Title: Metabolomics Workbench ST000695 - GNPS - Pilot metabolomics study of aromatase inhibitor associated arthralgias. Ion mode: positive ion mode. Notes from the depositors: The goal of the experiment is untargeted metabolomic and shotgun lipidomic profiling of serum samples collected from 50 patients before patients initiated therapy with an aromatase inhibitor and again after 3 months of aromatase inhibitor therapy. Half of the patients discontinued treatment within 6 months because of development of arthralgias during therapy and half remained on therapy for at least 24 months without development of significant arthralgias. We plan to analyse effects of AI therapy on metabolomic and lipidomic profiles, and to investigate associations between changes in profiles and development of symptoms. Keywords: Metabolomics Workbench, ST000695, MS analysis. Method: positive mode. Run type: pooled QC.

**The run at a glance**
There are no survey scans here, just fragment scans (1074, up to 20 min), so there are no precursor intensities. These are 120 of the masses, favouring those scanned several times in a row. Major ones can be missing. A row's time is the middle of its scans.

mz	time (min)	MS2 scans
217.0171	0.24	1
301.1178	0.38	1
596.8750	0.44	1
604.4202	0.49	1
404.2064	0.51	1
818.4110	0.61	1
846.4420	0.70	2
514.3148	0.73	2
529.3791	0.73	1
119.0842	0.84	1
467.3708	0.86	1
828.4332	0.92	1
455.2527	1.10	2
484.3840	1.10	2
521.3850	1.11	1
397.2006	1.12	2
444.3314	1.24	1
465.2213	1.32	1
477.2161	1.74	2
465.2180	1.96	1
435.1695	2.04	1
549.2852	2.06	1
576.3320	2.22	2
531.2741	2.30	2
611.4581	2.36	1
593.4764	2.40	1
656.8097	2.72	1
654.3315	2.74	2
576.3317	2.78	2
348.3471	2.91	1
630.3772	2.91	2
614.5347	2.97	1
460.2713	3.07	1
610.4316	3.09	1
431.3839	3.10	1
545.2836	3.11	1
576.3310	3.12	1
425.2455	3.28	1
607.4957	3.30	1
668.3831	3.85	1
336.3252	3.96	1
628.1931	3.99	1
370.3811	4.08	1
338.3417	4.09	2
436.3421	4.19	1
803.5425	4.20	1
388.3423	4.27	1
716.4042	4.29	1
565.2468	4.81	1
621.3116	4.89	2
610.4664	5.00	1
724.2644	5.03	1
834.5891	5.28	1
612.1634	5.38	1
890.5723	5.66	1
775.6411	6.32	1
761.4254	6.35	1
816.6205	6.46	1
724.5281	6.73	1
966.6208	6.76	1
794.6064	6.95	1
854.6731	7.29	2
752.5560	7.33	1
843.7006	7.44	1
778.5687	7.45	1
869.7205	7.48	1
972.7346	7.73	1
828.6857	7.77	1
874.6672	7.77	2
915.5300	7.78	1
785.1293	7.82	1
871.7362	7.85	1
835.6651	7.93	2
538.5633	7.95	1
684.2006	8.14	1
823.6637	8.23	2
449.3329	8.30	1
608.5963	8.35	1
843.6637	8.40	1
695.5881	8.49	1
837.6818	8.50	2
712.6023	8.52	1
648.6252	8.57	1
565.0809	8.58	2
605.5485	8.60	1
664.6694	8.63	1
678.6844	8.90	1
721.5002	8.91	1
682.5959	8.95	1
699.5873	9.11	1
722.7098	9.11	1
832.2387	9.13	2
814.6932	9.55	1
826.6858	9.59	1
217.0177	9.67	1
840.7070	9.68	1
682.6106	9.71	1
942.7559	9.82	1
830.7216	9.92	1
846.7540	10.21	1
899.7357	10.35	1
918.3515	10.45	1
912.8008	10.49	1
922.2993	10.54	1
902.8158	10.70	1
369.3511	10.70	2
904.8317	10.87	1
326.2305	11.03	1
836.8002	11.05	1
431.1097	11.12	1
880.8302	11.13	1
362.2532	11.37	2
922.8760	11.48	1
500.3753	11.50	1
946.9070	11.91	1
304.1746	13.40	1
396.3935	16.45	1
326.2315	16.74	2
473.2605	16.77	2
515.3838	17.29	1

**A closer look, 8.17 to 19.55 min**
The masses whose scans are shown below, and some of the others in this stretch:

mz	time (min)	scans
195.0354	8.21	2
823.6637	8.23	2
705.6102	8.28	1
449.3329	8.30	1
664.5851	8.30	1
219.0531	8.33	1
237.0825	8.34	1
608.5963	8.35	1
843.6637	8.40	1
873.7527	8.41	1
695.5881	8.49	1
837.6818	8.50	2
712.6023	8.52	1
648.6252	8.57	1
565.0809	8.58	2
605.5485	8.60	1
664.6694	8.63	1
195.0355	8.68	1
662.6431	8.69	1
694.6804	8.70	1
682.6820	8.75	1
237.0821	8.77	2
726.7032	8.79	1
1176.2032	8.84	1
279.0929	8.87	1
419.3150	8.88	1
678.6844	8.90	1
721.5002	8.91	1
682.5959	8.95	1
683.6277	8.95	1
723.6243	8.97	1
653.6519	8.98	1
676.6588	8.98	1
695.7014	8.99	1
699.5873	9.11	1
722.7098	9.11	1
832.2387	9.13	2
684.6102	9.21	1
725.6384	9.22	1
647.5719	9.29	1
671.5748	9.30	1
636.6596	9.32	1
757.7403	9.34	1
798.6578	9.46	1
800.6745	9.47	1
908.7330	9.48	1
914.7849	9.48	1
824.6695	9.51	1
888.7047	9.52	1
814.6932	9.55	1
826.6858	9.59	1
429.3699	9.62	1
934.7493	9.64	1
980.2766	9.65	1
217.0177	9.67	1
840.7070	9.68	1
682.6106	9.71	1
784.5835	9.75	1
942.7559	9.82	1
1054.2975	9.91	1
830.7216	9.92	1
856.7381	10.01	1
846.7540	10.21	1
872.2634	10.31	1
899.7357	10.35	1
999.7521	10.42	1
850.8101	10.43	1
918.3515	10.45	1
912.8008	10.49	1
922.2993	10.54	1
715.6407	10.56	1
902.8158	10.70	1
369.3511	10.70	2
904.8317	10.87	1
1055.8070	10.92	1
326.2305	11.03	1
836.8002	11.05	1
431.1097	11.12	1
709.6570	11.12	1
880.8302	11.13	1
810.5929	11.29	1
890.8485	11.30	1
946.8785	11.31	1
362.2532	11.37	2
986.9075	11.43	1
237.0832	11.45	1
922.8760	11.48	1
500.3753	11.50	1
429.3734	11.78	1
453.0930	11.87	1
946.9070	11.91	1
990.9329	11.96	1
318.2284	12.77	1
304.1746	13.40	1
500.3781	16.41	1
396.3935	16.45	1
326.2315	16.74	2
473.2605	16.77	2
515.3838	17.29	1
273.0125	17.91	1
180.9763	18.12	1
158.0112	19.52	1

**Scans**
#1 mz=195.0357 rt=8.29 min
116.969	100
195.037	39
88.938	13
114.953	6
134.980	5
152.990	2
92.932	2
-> Reads as inorganic or metal-containing ion.

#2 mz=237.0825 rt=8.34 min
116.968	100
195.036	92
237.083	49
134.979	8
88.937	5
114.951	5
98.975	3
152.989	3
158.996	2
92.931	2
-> Reads as inorganic or metal-containing ion.

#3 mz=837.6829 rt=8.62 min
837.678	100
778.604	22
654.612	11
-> Likely the lipid SM 42:1;O2 (C47H95N2O6P, [M+Na]+).

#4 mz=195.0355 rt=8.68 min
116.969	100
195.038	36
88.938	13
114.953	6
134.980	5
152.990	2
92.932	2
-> Reads as inorganic or metal-containing ion.

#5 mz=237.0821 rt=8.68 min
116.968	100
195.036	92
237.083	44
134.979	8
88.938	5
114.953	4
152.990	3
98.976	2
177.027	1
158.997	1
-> Reads as inorganic or metal-containing ion.

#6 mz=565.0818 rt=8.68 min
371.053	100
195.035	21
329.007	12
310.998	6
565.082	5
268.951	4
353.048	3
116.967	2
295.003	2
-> Tentative formulas, best first: C16H27N2O16P2+, score 0.13. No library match.

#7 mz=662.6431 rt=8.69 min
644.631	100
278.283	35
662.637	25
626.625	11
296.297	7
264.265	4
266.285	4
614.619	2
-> Mass differences fit H2O to 644.631, 2 H2O to 626.625. Peaks explained: 644.631 C43H82NO2+, 278.283 C19H36N+. A weak lead: Cer 43:2;O2, C43H83NO3, [M+H]+.

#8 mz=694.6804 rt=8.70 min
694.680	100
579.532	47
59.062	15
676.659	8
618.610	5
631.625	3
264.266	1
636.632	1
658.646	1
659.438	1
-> Reads as inorganic or metal-containing ion.

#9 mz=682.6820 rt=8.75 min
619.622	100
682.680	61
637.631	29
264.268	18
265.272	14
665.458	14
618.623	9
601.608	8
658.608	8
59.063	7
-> Tentative formulas, best first: C47H88NO+, score 0.49. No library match.

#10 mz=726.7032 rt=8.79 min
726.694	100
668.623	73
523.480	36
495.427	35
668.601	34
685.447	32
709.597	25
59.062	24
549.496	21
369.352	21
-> Small ions: 59.062 C2H7N2+. No confident formula. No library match.

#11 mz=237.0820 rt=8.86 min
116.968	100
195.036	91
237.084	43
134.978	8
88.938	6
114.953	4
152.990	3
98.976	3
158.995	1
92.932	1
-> Reads as inorganic or metal-containing ion.

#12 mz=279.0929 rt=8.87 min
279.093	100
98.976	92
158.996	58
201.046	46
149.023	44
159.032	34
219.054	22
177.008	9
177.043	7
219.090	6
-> Mass differences fit C6H6 to 201.046. Composition C18H16OP+; not identified further. Much of the strong signal is not assigned to this ion.

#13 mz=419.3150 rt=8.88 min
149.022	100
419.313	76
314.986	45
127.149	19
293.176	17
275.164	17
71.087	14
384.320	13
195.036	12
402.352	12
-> Tentatively Diisononyl phthalate, CC(C)CCCCCCOC(=O)c1ccccc1C(=O)OCCCCCCC(C)C or a related isomer (C26H42O4, [M+H]+). A better scan would help confirm this.

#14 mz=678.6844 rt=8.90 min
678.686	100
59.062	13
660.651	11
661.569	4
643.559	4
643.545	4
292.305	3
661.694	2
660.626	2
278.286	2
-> Small ions: 59.062 C2H7N2+. No confident formula. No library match.

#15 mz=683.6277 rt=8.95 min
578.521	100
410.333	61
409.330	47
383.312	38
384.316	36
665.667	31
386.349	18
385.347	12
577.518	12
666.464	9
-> Composition C41H83N2O5+; not identified further. This ion alone may not settle the call.

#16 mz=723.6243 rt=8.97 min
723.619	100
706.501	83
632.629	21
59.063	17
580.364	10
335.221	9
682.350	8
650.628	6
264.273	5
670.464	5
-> Ion formula probably C43H83N2O6+. This ion alone may not settle the call.

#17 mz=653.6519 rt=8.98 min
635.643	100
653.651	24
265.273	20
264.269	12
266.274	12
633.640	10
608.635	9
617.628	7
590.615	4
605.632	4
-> Mass differences fit H2O to 635.643. Tentative formulas, best first: C41H85N2O3+, score 0.90. If right, neutral C41H84N2O3, [M+H]+. Assuming C41H85N2O3+: fragments: 635.643 C41H83N2O2+, 608.635 C40H82NO2+, 264.269 C18H34N+. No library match.

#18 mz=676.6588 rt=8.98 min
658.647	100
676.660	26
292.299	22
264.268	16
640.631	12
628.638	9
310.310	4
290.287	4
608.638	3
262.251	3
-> Mass differences fit H2O to 658.647. Assigned ions: 658.647 C44H84NO2+, 628.638 C43H82NO+, 292.299 C20H38N+, 264.268 C18H34N+. A weak lead: Cer 44:2;O2, C44H85NO3, [M+H]+.

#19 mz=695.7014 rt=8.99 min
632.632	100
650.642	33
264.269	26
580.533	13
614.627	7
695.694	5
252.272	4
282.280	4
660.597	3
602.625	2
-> Mass differences fit C2H7N to 650.642. Assigned product ions: 650.642 C42H84NO3+, 632.632 C42H82NO2+, 614.627 C42H80NO+, 282.280 C18H36NO+, 264.269 C18H34N+. Ion formula probably C44H91N2O3+.

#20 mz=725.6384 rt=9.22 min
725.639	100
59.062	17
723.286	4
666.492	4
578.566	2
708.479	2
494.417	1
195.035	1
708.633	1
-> Composition C43H85N2O6+; not identified further. This ion alone may not settle the call.

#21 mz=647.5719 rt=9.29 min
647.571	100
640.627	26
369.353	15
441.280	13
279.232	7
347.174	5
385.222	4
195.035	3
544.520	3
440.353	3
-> Composition C45H75O2+; not identified further. A better scan would help confirm this.

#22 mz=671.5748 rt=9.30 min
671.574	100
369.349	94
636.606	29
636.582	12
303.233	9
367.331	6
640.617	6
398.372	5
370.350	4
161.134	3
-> Likely the lipid CE 20:5 (C47H74O2, [M+H]+). A better scan would help confirm this.

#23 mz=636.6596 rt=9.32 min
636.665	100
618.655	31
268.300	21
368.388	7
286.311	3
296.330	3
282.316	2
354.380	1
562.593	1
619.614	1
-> Mass differences fit H2O to 618.655. Fragment formulas: 618.655 C42H84NO+, 368.388 C24H50NO+, 268.300 C18H38N+. Tentatively N-[(2S,3R)-3-hydroxyoctadecan-2-yl]tetracosanamide, CCCCCCCCCCCCCCCCCCCCCCCC(=O)NC(C)C(O)CCCCCCCCCCCCCCC or a related isomer (C42H85NO2, [M+H]+).

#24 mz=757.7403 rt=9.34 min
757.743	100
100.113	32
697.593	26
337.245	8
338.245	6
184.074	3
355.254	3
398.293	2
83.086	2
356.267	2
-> Small ions: 100.113 C6H14N+, 83.086 C6H11+. No confident formula. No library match.

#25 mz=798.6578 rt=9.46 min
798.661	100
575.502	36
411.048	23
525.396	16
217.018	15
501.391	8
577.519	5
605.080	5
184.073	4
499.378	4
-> Fragments: 575.502 C37H67O4+, 525.396 C34H53O4+. Ion formula probably C50H88NO6+.

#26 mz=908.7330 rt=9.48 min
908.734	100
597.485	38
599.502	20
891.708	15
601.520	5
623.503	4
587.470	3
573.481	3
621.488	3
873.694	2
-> Mass differences fit NH3 to 891.708. Fragments: 891.708 C57H95O7+, 599.502 C39H67O4+, 597.485 C39H65O4+. Ion C57H98NO7+, likely [M+NH4]+ of C57H94O7; structure open. Class: Glycerolipids.

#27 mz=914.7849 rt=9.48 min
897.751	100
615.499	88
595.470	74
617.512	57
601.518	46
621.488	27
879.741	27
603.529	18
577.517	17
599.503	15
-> Assigned product ions: 897.751 C57H101O7+, 879.741 C57H99O6+, 617.512 C39H69O5+, 615.499 C39H67O5+, 601.518 C39H69O4+, 577.517 C37H69O4+. Ion formula probably C57H104NO7+.

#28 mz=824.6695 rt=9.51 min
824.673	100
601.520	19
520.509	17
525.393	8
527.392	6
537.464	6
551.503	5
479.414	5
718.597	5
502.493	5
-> No confident formula. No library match.

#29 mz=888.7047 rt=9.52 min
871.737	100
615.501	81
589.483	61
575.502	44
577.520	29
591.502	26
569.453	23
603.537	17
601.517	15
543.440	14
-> Assigned ions: 615.501 C39H67O5+, 589.483 C37H65O5+, 575.502 C37H67O4+. Composition C57H94NO6+; not identified further.

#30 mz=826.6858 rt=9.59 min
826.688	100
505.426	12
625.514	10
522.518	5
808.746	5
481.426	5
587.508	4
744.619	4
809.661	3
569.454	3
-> Mass differences fit NH3 to 809.661. Peaks explained: 809.661 C52H89O6+, 744.619 C46H82NO6+, 587.508 C38H67O4+, 569.454 C37H61O4+, 505.426 C32H57O4+, 481.426 C30H57O4+. Ion formula probably C52H92NO6+.

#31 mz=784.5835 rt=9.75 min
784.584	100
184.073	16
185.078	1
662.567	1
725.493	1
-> Ion C44H83NO8P+, likely [M+H]+ of C44H82NO8P; structure open. Class: Glycerophospholipids.

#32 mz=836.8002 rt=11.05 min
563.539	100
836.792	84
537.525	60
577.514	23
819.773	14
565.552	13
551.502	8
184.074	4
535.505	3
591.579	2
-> Assigned product ions: 563.539 C37H71O3+, 537.525 C35H69O3+. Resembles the [M+NH4]+ spectrum of TG 52:1 (m/z 878.8171); the precursor differs by -C2H2O. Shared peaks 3, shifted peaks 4. So [M+NH4]+ of C53H102O5. The formula is firmer than the structure.

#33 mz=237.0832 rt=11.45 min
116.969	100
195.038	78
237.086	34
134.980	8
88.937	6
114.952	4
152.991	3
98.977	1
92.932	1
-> Reads as inorganic or metal-containing ion.

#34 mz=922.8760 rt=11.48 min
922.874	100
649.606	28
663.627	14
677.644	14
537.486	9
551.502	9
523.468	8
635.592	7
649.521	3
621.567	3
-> Assigned product ions: 677.644 C44H85O4+, 663.627 C43H83O4+, 551.502 C35H67O4+, 537.486 C34H65O4+. Composition C58H116NO6+; not identified further. Class: Glycerolipids.

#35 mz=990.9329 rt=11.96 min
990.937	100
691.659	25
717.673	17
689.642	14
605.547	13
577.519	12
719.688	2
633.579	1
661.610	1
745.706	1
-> Ion formula probably C63H124NO6+.

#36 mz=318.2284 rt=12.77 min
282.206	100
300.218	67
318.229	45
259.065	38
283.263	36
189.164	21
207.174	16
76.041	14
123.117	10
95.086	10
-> Mass differences fit H2O to 300.218, 2 H2O to 282.206. Ion formula probably C16H32NO5+.

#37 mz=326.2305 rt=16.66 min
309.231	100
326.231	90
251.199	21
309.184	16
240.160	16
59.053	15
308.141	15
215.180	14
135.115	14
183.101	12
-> Mass differences fit C2H5NO2 to 251.199. Ion formula probably C18H32NO4+. This spectrum alone may not be enough to confirm it.

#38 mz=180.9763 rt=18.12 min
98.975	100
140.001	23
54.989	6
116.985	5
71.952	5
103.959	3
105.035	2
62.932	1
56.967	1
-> Reads as inorganic or metal-containing ion.

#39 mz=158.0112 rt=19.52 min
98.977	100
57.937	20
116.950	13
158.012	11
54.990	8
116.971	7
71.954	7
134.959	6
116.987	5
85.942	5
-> Reads as inorganic or metal-containing ion.

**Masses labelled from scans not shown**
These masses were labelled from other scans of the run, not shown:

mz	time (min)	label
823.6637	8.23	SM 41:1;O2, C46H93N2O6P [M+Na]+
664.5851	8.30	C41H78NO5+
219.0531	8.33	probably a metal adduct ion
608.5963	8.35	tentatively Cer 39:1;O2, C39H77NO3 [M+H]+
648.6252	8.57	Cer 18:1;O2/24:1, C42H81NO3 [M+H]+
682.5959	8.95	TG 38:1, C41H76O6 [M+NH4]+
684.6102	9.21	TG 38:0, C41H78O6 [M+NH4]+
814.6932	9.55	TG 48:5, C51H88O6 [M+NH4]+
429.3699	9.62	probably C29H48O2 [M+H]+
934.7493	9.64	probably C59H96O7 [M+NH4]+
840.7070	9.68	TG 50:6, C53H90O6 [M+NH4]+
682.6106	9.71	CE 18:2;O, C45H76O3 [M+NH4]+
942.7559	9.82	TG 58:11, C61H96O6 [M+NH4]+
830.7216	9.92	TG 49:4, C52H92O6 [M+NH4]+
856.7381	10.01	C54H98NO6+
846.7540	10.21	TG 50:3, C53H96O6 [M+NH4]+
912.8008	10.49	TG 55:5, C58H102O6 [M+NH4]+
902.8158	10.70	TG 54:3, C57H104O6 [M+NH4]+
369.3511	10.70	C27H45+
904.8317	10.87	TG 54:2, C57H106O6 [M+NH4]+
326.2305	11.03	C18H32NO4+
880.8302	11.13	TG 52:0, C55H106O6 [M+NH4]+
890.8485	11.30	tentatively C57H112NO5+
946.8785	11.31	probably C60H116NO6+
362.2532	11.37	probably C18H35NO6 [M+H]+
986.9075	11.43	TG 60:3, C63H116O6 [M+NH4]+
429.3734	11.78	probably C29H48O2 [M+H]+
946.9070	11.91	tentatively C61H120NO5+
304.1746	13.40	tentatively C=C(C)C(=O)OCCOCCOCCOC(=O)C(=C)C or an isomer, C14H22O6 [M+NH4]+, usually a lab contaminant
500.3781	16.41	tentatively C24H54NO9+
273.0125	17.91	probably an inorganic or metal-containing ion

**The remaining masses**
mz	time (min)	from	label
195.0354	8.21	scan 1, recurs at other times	probably an inorganic or metal-containing ion (perhaps background, or a peak's tail)
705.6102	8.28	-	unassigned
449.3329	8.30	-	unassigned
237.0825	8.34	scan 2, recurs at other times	probably an inorganic or metal-containing ion (perhaps background, or a peak's tail)
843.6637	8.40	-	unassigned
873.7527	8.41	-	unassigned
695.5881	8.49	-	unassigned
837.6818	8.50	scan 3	likely SM 42:1;O2, C47H95N2O6P [M+Na]+
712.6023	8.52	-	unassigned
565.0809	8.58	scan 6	unassigned
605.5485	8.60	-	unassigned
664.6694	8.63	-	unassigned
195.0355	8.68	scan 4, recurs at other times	probably an inorganic or metal-containing ion (perhaps background, or a peak's tail)
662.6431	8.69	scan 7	tentatively Cer 43:2;O2, C43H83NO3 [M+H]+
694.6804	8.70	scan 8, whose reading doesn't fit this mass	unassigned
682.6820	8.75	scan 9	unassigned
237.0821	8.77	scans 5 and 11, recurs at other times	probably an inorganic or metal-containing ion (perhaps background, or a peak's tail)
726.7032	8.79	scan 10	unassigned
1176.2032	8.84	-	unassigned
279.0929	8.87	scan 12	probably C18H16OP+ (the spectrum may be mixed)
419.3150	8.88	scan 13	tentatively Diisononyl phthalate or an isomer, C26H42O4 [M+H]+, usually a lab contaminant
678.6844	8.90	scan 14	unassigned
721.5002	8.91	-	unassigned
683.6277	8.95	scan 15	probably C41H83N2O5+
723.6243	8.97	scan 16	tentatively C43H83N2O6+
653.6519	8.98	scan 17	unassigned
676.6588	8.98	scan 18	tentatively Cer 44:2;O2, C44H85NO3 [M+H]+
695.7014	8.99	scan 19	tentatively C44H91N2O3+
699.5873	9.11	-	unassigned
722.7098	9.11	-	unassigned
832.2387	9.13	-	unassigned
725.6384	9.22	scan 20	probably C43H85N2O6+
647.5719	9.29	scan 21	probably C45H75O2+
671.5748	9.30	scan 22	likely CE 20:5, C47H74O2 [M+H]+
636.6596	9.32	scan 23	tentatively N-[(2S,3R)-3-hydroxyoctadecan-2-yl]tetracosanamide or an isomer, C42H85NO2 [M+H]+
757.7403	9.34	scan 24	unassigned
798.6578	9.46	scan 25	tentatively C50H88NO6+
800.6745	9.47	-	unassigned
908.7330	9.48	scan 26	probably C57H94O7 [M+NH4]+
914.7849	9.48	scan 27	tentatively C57H104NO7+
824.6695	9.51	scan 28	unassigned
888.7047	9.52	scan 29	C57H94NO6+
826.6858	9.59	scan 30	tentatively C52H92NO6+
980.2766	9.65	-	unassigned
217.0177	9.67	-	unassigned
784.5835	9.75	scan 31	probably C44H82NO8P [M+H]+
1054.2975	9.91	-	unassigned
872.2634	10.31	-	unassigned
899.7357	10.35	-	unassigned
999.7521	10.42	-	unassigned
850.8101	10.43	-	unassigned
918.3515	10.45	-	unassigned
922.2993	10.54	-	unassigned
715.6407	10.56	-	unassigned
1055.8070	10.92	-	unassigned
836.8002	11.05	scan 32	probably C53H102O5 [M+NH4]+
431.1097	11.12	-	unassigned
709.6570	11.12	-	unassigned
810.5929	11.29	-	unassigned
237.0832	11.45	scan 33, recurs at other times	probably an inorganic or metal-containing ion (perhaps background, or a peak's tail)
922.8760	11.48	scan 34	C58H116NO6+
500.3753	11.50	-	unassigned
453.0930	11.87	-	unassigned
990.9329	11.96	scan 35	tentatively C63H124NO6+
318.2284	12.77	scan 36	tentatively C16H32NO5+
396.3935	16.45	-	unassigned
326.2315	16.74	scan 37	tentatively C18H32NO4+
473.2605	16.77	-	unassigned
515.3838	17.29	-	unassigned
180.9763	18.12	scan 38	probably an inorganic or metal-containing ion
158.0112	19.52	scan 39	probably an inorganic or metal-containing ion